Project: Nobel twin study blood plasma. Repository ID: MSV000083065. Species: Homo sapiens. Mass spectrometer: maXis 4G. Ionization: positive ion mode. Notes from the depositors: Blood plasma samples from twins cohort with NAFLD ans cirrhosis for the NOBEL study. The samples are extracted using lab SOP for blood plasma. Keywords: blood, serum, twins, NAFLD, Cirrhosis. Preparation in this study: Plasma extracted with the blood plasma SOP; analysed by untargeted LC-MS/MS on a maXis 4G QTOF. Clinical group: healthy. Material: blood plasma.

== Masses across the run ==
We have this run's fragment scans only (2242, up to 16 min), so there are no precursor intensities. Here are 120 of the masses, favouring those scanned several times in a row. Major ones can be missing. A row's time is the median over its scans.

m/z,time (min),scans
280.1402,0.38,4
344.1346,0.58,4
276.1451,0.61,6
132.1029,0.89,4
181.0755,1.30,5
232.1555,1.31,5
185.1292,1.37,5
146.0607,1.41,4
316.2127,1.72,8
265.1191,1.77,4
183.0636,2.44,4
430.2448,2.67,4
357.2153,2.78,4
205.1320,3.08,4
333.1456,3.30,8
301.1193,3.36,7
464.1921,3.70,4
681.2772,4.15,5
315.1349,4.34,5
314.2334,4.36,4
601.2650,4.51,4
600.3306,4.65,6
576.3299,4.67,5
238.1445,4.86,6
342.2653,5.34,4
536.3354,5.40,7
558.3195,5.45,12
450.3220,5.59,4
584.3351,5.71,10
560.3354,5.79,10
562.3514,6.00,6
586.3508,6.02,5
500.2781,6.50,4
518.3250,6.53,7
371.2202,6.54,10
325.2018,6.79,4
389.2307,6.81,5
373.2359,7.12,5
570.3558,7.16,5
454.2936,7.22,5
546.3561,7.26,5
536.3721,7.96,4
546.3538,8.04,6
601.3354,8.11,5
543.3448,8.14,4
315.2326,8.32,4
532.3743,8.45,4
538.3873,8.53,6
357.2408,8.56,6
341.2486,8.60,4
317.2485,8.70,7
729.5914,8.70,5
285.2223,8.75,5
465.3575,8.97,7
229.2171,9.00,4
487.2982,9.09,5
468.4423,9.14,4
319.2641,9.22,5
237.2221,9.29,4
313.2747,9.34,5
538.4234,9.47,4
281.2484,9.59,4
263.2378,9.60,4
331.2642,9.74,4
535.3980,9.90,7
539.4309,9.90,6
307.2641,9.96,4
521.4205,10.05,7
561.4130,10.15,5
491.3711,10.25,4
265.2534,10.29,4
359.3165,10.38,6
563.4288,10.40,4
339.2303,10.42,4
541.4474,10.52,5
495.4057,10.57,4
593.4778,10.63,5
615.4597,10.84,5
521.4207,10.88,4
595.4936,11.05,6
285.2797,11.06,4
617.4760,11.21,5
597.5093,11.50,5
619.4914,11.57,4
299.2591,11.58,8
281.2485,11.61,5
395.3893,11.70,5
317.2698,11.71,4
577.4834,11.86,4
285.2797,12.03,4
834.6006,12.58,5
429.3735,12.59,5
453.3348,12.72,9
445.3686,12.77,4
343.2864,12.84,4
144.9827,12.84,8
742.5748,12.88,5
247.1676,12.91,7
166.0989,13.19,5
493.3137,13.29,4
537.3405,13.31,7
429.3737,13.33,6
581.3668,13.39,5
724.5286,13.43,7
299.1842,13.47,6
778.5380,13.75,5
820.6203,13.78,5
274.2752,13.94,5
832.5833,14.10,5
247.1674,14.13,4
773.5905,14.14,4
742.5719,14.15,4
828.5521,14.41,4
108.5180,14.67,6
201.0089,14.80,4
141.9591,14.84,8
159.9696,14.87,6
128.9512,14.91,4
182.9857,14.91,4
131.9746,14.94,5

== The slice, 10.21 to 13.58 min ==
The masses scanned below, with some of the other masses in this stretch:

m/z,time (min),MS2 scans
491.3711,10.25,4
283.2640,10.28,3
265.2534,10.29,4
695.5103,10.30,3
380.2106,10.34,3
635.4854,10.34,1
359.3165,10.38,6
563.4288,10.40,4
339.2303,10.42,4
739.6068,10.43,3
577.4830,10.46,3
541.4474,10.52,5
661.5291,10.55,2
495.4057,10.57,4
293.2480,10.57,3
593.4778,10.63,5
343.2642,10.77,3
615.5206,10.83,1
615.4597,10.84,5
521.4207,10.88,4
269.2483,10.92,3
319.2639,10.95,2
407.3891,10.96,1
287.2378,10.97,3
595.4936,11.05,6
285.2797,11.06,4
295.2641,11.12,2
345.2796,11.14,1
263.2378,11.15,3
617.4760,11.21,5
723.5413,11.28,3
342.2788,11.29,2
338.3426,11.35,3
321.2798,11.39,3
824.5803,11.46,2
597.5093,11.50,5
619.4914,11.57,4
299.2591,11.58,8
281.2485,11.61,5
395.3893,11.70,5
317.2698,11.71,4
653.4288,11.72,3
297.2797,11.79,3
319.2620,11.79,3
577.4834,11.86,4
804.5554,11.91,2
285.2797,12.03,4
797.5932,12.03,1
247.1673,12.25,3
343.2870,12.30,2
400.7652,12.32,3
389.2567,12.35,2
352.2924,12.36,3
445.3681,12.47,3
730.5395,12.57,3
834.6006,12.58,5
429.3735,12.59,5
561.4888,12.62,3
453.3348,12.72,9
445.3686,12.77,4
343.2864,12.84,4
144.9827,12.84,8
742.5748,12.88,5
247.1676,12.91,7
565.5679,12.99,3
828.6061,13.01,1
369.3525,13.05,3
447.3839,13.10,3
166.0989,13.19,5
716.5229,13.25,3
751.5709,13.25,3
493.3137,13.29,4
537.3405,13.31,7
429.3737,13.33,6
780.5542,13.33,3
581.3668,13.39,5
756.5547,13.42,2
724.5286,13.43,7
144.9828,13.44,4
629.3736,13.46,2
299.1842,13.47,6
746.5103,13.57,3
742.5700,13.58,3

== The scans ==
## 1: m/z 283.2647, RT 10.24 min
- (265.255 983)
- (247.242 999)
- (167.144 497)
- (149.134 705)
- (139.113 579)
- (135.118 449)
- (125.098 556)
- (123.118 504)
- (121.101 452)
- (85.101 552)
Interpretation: Composition C18H35O2+; not identified further.
Assigned peaks: 85.101 C6H13+; 121.101 C9H13+; 123.118 C9H15+; 125.098 C8H13O+; 135.118 C10H15+; 139.113 C9H15O+; 167.144 C11H19O+; 247.242 C18H31+ (2 H2O lost); 265.255 C18H33O+ (H2O lost)

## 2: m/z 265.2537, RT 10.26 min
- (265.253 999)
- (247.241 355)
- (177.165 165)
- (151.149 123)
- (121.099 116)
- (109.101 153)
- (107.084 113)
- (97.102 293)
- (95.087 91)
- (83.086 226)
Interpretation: Composition C18H33O+; not identified further.
Assigned peaks: 83.086 C6H11+; 97.102 C7H13+; 109.101 C8H13+; 151.149 C11H19+; 177.165 C13H21+ (C5H12O lost); 247.241 C18H31+ (H2O lost); 265.253 C18H33O+ precursor

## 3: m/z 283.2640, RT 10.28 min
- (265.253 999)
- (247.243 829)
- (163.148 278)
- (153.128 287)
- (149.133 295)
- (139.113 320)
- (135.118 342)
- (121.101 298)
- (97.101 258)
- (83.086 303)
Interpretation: Composition C18H35O2+; not identified further.
Assigned peaks: 83.086 C6H11+; 97.101 C7H13+; 121.101 C9H13+; 135.118 C10H15+; 139.113 C9H15O+; 149.133 C11H17+; 153.128 C10H17O+; 247.243 C18H31+ (2 H2O lost); 265.253 C18H33O+ (H2O lost)

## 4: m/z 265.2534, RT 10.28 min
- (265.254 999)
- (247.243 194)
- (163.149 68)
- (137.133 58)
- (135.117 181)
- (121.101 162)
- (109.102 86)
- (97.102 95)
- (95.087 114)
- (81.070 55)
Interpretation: Composition C18H33O+; not identified further.
Assigned peaks: 81.070 C6H9+; 95.087 C7H11+; 97.102 C7H13+; 109.102 C8H13+; 121.101 C9H13+; 135.117 C10H15+; 137.133 C10H17+; 163.149 C12H19+; 247.243 C18H31+ (H2O lost); 265.254 C18H33O+ precursor

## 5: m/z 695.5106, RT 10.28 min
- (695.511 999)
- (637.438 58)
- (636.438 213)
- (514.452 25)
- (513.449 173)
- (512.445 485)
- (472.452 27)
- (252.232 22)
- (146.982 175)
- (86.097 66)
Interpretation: C37H73N2NaO6P+; most likely C37H73N2O6P as [M+Na]+. No structure assigned.
Assigned peaks: 86.097 C5H12N+; 146.982 C2H5NaO4P+; 636.438 C34H64NNaO6P+ (C3H9N lost); 637.438 C33H63N2NaO6P+ (C4H10 lost); 695.511 C37H73N2NaO6P+ precursor

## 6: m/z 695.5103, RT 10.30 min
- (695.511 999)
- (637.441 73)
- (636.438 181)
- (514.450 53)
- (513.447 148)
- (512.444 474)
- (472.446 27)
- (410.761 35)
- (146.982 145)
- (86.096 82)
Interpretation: C37H73N2NaO6P+; most likely C37H73N2O6P as [M+Na]+. No structure assigned.
Assigned peaks: 86.096 C5H12N+; 146.982 C2H5NaO4P+; 512.444 C32H59NNaO2+; 636.438 C34H64NNaO6P+ (C3H9N lost); 695.511 C37H73N2NaO6P+ precursor

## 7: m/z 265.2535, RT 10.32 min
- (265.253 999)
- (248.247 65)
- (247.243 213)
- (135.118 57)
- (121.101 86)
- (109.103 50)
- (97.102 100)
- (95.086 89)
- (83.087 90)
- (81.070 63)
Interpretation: Composition C18H33O+; not identified further.
Assigned peaks: 81.070 C6H9+; 83.087 C6H11+; 95.086 C7H11+; 97.102 C7H13+; 121.101 C9H13+; 135.118 C10H15+; 247.243 C18H31+ (H2O lost); 265.253 C18H33O+ precursor

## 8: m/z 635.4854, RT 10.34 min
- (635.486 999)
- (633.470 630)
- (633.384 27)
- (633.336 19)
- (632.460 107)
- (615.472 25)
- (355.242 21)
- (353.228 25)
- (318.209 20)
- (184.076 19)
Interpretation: Ranked ion formulas (unconfirmed): C33H67N2O9+ 0.82. If right, neutral C33H66N2O9, [M+H]+.

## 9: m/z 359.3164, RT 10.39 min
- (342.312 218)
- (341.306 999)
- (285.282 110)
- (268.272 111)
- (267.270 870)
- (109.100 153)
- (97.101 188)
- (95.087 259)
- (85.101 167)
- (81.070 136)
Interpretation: Level 3: C21H42O4 | [M+H]+ | MG 18:0 or isomer. The spectrum gives chain length, not branching or attachment site.
Assigned peaks: 81.070 C6H9+; 85.101 C6H13+; 95.087 C7H11+; 97.101 C7H13+; 267.270 C18H35O+ (C3H8O3 lost); 341.306 C21H41O3+ (H2O lost)

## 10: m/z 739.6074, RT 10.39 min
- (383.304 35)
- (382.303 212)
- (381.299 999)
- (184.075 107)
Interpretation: Appears at about the same time as scan 9, and together they fit one molecule, C21H42O4, as [M+H]+ there and [2M+Na]+ here. So this ion is probably C42H84NaO8+.

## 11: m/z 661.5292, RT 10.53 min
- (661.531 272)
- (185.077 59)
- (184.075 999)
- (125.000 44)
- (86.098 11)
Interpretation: C36H74N2O6P+; most likely C36H73N2O6P as [M+H]+. No structure assigned.
Assigned peaks: 125.000 C2H6O4P+; 184.075 C5H15NO4P+; 661.531 C36H74N2O6P+ precursor

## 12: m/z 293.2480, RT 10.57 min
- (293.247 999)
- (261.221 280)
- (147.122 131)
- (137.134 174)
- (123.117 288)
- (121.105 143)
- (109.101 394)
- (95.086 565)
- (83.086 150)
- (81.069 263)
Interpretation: Composition C19H33O2+; not identified further.
Assigned peaks: 81.069 C6H9+; 83.086 C6H11+; 95.086 C7H11+; 109.101 C8H13+; 123.117 C9H15+; 137.134 C10H17+; 261.221 C18H29O+ (CH4O lost); 293.247 C19H33O2+ precursor

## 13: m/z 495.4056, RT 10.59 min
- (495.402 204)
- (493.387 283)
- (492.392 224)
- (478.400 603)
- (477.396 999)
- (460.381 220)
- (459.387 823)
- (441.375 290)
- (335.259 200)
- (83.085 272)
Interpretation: Best ion formula, uncertain: C30H55O5+.
Assigned peaks: 83.085 C6H11+; 335.259 C21H35O3+; 441.375 C30H49O2+ (3 H2O lost); 459.387 C30H51O3+ (2 H2O lost); 477.396 C30H53O4+ (H2O lost); 478.400 C30H54O4+•; 495.402 C30H55O5+ precursor
Candidates for C30H54O5 [M+H]+, with the chance of each: 3,5,7-trioxotriacontanoic acid, CCCCCCCCCCCCCCCCCCCCCCCC(=O)CC(=O)CC(=O)CC(=O)O: 0.16; not listed: 0.84

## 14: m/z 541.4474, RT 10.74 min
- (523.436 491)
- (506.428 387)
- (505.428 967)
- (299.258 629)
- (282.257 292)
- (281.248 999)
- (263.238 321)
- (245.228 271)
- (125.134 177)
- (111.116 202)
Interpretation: C32H61O6+; most likely C32H60O6 as [M+H]+. No structure assigned.
Assigned peaks: 111.116 C8H15+; 245.228 C18H29+; 263.238 C18H31O+; 281.248 C18H33O2+; 299.258 C18H35O3+; 505.428 C32H57O4+ (2 H2O lost); 523.436 C32H59O5+ (H2O lost)

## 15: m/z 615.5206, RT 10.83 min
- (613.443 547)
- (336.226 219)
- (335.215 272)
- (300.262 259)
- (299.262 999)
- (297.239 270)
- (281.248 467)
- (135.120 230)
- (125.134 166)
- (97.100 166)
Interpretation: By mass alone: 125.134 C9H17+.

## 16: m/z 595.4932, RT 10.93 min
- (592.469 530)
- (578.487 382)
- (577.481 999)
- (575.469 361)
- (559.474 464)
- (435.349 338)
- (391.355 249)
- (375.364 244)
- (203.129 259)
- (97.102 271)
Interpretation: Best ion formula, uncertain: C36H67O6+.
Assigned peaks: 97.102 C7H13+; 203.129 C10H19O4+; 375.364 C26H47O+; 435.349 C27H47O4+; 559.474 C36H63O4+ (2 H2O lost); 577.481 C36H65O5+ (H2O lost)

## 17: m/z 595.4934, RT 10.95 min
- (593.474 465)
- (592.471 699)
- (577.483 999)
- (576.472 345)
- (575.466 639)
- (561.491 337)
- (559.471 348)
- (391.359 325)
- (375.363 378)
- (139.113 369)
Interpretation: Best ion formula, uncertain: C36H67O6+.
Assigned peaks: 139.113 C9H15O+; 375.363 C26H47O+; 391.359 C26H47O2+; 559.471 C36H63O4+ (2 H2O lost); 577.483 C36H65O5+ (H2O lost)

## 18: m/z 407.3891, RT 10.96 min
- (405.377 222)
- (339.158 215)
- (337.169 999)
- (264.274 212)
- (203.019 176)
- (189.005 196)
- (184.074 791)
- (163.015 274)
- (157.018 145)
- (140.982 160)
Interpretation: No confident match or formula.

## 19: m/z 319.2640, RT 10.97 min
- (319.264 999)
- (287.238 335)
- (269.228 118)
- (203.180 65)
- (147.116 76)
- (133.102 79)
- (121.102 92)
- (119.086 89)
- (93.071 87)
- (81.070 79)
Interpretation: C21H34O2, seen as [M+H]+: FA 20:4 methyl ester.
Assigned peaks: 93.071 C7H9+; 119.086 C9H11+; 121.102 C9H13+; 133.102 C10H13+; 147.116 C11H15+; 203.180 C15H23+; 269.228 C20H29+; 287.238 C20H31O+ (CH4O lost); 319.264 C21H35O2+ precursor

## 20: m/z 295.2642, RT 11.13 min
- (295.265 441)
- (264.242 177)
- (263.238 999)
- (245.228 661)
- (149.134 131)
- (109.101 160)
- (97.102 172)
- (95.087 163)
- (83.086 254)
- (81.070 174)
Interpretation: Composition C19H35O2+; not identified further.
Assigned peaks: 81.070 C6H9+; 83.086 C6H11+; 95.087 C7H11+; 97.102 C7H13+; 109.101 C8H13+; 149.134 C11H17+; 245.228 C18H29+; 263.238 C18H31O+ (CH4O lost); 295.265 C19H35O2+ precursor

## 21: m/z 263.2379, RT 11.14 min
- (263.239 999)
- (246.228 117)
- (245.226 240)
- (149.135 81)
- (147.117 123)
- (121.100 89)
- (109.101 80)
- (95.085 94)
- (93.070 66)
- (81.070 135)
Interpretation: Composition C18H31O+; not identified further. Possibly formed in the source.
Assigned peaks: 81.070 C6H9+; 93.070 C7H9+; 95.085 C7H11+; 109.101 C8H13+; 147.117 C11H15+; 245.226 C18H29+ (H2O lost); 263.239 C18H31O+ precursor

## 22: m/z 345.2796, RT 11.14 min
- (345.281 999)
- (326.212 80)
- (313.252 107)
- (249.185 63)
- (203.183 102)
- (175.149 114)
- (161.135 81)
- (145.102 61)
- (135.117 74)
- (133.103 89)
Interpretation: Composition C23H37O2+; not identified further.

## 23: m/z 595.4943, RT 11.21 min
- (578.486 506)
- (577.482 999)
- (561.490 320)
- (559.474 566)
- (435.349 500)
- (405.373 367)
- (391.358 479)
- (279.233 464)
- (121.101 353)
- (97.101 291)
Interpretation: Composition C36H67O6+; not identified further.
Assigned peaks: 97.101 C7H13+; 121.101 C9H13+; 279.233 C18H31O2+; 391.358 C26H47O2+; 405.373 C27H49O2+; 435.349 C27H47O4+; 559.474 C36H63O4+ (2 H2O lost); 577.482 C36H65O5+ (H2O lost)

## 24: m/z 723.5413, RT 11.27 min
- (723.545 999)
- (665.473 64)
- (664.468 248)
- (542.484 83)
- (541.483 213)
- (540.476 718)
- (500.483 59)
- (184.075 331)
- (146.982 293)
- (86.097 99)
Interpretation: C39H77N2NaO6P+; most likely C39H77N2O6P as [M+Na]+. No structure assigned.
Assigned peaks: 86.097 C5H12N+; 146.982 C2H5NaO4P+; 664.468 C36H68NNaO6P+ (C3H9N lost); 723.545 C39H77N2NaO6P+ precursor

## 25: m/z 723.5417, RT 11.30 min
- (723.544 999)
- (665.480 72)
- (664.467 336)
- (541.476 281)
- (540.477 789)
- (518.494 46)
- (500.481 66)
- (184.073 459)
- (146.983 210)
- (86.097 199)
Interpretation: C39H77N2NaO6P+; most likely C39H77N2O6P as [M+Na]+. No structure assigned. Likely class: Sphingolipids.
Assigned peaks: 86.097 C5H12N+; 146.983 C2H5NaO4P+; 500.481 C32H63NNaO+; 664.467 C36H68NNaO6P+ (C3H9N lost); 723.544 C39H77N2NaO6P+ precursor

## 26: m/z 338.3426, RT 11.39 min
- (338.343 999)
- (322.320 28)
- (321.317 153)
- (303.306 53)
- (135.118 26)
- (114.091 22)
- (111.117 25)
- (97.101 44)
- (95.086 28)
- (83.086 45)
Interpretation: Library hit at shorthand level: FA 22:1 amide | C22H43NO | [M+H]+.
Assigned peaks: 83.086 C6H11+; 95.086 C7H11+; 97.101 C7H13+; 111.117 C8H15+; 114.091 C6H12NO+; 135.118 C10H15+; 303.306 C22H39+ (H2O + NH3 lost); 321.317 C22H41O+ (NH3 lost); 338.343 C22H44NO+ precursor

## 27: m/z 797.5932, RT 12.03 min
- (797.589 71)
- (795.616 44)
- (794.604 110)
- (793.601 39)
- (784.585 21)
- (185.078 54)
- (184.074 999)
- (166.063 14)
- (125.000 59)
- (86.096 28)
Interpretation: Best ion formula, uncertain: C45H83NO8P+.

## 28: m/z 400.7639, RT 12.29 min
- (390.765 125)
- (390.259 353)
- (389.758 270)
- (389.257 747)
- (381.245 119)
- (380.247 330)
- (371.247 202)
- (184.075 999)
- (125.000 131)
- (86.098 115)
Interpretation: Unknown.

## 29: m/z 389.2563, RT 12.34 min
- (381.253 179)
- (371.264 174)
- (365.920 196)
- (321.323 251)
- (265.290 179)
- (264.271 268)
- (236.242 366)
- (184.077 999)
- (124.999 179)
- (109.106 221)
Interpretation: No annotation.

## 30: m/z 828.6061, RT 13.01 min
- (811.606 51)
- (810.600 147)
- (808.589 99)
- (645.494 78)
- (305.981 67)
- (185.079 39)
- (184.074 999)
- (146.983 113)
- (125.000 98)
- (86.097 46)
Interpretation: Tentatively the lipid PC 38:4;O (C46H84NO9P, [M+H]+). What was isolated is the M+2 isotope of that ion.

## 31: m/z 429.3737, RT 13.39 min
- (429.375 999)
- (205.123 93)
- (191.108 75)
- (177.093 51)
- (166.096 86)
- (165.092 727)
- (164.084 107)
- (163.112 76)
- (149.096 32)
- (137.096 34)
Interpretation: Composition C29H49O2+; not identified further.
Assigned peaks: 137.096 C9H13O+; 149.096 C10H13O+; 163.112 C11H15O+; 164.084 C10H12O2+•; 165.092 C10H13O2+; 191.108 C12H15O2+; 205.123 C13H17O2+; 429.375 C29H49O2+ precursor
Candidates for C29H48O2 [M+H]+, with the chance of each: Cc1c(C)c2c(c(C)c1O)CCC(C)(C=CCC(C)CCCC(C)CCCC(C)C)O2: 0.26; not listed: 0.74

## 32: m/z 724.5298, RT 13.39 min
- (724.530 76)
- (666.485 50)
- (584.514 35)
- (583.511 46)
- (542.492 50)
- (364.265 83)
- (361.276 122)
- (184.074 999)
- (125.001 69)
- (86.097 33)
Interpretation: Composition C41H75NO7P+; not identified further. Likely class: Glycerophospholipids.
Assigned peaks: 125.001 C2H6O4P+; 184.074 C5H15NO4P+; 361.276 C23H37O3+; 364.265 C25H34NO+; 583.511 C39H67O3+; 666.485 C38H69NO6P+ (C3H6O lost); 724.530 C41H75NO7P+ precursor

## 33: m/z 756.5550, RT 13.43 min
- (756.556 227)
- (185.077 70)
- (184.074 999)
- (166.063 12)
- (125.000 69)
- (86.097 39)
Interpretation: Fragments are those of a phosphatidylcholine. Mass fits PC 34:3, C42H78NO8P, as [M+H]+. Only the total of carbons and double bonds is known.
Assigned peaks: 125.000 C2H6O4P+; 184.074 C5H15NO4P+; 756.556 C42H79NO8P+ precursor

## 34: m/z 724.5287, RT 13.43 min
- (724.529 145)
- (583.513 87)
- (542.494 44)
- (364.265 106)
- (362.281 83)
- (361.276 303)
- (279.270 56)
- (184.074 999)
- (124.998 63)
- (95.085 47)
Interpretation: Composition C41H75NO7P+; not identified further.
Assigned peaks: 95.085 C7H11+; 184.074 C5H15NO4P+; 279.270 C19H35O+; 361.276 C23H37O3+; 542.494 C36H64NO2+; 583.513 C39H67O3+; 724.529 C41H75NO7P+ precursor

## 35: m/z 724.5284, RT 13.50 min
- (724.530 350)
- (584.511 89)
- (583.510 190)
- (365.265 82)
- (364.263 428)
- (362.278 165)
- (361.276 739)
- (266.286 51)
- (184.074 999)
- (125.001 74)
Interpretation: Composition C41H75NO7P+; not identified further.
Assigned peaks: 125.001 C2H6O4P+; 184.074 C5H15NO4P+; 266.286 C18H36N+; 361.276 C23H37O3+; 583.510 C39H67O3+; 724.530 C41H75NO7P+ precursor

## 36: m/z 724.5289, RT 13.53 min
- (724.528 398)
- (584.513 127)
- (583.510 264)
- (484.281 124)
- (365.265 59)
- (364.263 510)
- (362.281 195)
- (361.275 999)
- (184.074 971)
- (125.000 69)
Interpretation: Composition C41H75NO7P+; not identified further. Likely class: Glycerophospholipids.
Assigned peaks: 125.000 C2H6O4P+; 184.074 C5H15NO4P+; 361.275 C23H37O3+; 484.281 C25H43NO6P+; 583.510 C39H67O3+; 724.528 C41H75NO7P+ precursor

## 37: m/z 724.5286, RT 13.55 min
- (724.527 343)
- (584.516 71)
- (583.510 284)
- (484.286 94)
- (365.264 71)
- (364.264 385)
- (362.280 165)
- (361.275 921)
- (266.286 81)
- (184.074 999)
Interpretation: Composition C41H75NO7P+; not identified further. Likely class: Glycerophospholipids.
Assigned peaks: 184.074 C5H15NO4P+; 266.286 C18H36N+; 361.275 C23H37O3+; 484.286 C25H43NO6P+; 583.510 C39H67O3+; 584.516 C35H71NO3P+; 724.527 C41H75NO7P+ precursor

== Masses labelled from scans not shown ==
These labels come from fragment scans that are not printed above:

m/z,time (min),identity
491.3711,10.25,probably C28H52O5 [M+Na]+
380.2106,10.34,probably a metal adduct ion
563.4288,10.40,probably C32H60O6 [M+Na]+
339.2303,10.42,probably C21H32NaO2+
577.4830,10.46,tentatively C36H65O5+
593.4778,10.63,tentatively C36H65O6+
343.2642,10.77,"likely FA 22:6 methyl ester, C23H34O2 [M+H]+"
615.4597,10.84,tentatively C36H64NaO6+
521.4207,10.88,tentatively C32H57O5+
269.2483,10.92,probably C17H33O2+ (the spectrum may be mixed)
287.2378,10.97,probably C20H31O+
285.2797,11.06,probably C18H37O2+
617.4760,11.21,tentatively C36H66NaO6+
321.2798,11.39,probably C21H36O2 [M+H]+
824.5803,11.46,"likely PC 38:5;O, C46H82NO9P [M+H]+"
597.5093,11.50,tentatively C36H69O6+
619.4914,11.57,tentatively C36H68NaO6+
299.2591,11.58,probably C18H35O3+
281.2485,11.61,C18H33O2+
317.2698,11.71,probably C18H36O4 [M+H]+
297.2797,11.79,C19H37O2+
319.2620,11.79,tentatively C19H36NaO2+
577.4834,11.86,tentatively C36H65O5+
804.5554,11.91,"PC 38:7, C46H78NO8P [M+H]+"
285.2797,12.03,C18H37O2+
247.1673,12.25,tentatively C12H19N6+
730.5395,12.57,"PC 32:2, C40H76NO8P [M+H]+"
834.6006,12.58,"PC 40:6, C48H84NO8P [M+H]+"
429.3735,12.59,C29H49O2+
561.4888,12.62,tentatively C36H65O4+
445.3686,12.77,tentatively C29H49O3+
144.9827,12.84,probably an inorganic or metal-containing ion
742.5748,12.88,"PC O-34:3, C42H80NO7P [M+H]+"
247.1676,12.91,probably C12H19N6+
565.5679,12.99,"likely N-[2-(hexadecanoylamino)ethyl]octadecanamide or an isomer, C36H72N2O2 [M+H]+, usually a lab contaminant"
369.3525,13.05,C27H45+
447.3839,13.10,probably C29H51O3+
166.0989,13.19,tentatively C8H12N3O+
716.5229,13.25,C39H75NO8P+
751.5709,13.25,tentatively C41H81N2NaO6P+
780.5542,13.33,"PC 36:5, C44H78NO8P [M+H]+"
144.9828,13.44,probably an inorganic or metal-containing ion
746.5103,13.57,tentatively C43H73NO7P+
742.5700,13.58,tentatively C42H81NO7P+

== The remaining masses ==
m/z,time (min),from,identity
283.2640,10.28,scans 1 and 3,C18H35O2+
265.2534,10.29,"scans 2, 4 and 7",C18H33O+
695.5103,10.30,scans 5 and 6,probably C37H73N2O6P [M+Na]+
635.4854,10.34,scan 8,unknown
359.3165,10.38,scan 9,"tentatively MG 18:0 or an isomer, C21H42O4 [M+H]+"
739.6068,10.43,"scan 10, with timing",probably [2M+Na]+ of the molecule that gives 359.3165 (tentatively MG 18:0 or an isomer)
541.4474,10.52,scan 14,probably C32H60O6 [M+H]+
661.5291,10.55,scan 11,probably C36H73N2O6P [M+H]+
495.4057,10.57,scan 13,tentatively C30H55O5+
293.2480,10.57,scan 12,C19H33O2+
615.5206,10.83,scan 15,unknown
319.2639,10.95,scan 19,"putatively FA 20:4 methyl ester, C21H34O2 [M+H]+"
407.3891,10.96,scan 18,unknown
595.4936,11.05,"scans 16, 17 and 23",tentatively C36H67O6+
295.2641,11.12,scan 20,C19H35O2+
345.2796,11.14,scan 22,probably C23H37O2+
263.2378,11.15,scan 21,C18H31O+
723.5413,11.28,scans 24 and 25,probably C39H77N2O6P [M+Na]+
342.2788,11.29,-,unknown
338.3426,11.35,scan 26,"putatively FA 22:1 amide, C22H43NO [M+H]+, usually a lab contaminant"
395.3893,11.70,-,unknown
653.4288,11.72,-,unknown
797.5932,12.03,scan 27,perhaps an isotope peak of C45H83NO8P+
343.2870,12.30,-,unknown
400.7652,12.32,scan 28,unknown
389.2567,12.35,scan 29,unknown
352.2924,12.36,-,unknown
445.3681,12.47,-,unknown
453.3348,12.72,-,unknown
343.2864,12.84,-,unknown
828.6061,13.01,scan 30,perhaps an isotope peak of C46H85NO9P+
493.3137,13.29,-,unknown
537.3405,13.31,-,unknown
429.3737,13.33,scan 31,C29H49O2+
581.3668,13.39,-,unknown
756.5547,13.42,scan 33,"PC 34:3, C42H78NO8P [M+H]+"
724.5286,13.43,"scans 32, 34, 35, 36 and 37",C41H75NO7P+
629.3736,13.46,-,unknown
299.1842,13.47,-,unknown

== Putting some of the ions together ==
- At 10.38 min, 2 masses probably come from one molecule, tentatively MG 18:0 or an isomer (C21H42O4): 359.3165 [M+H]+ and 739.6068 [2M+Na]+.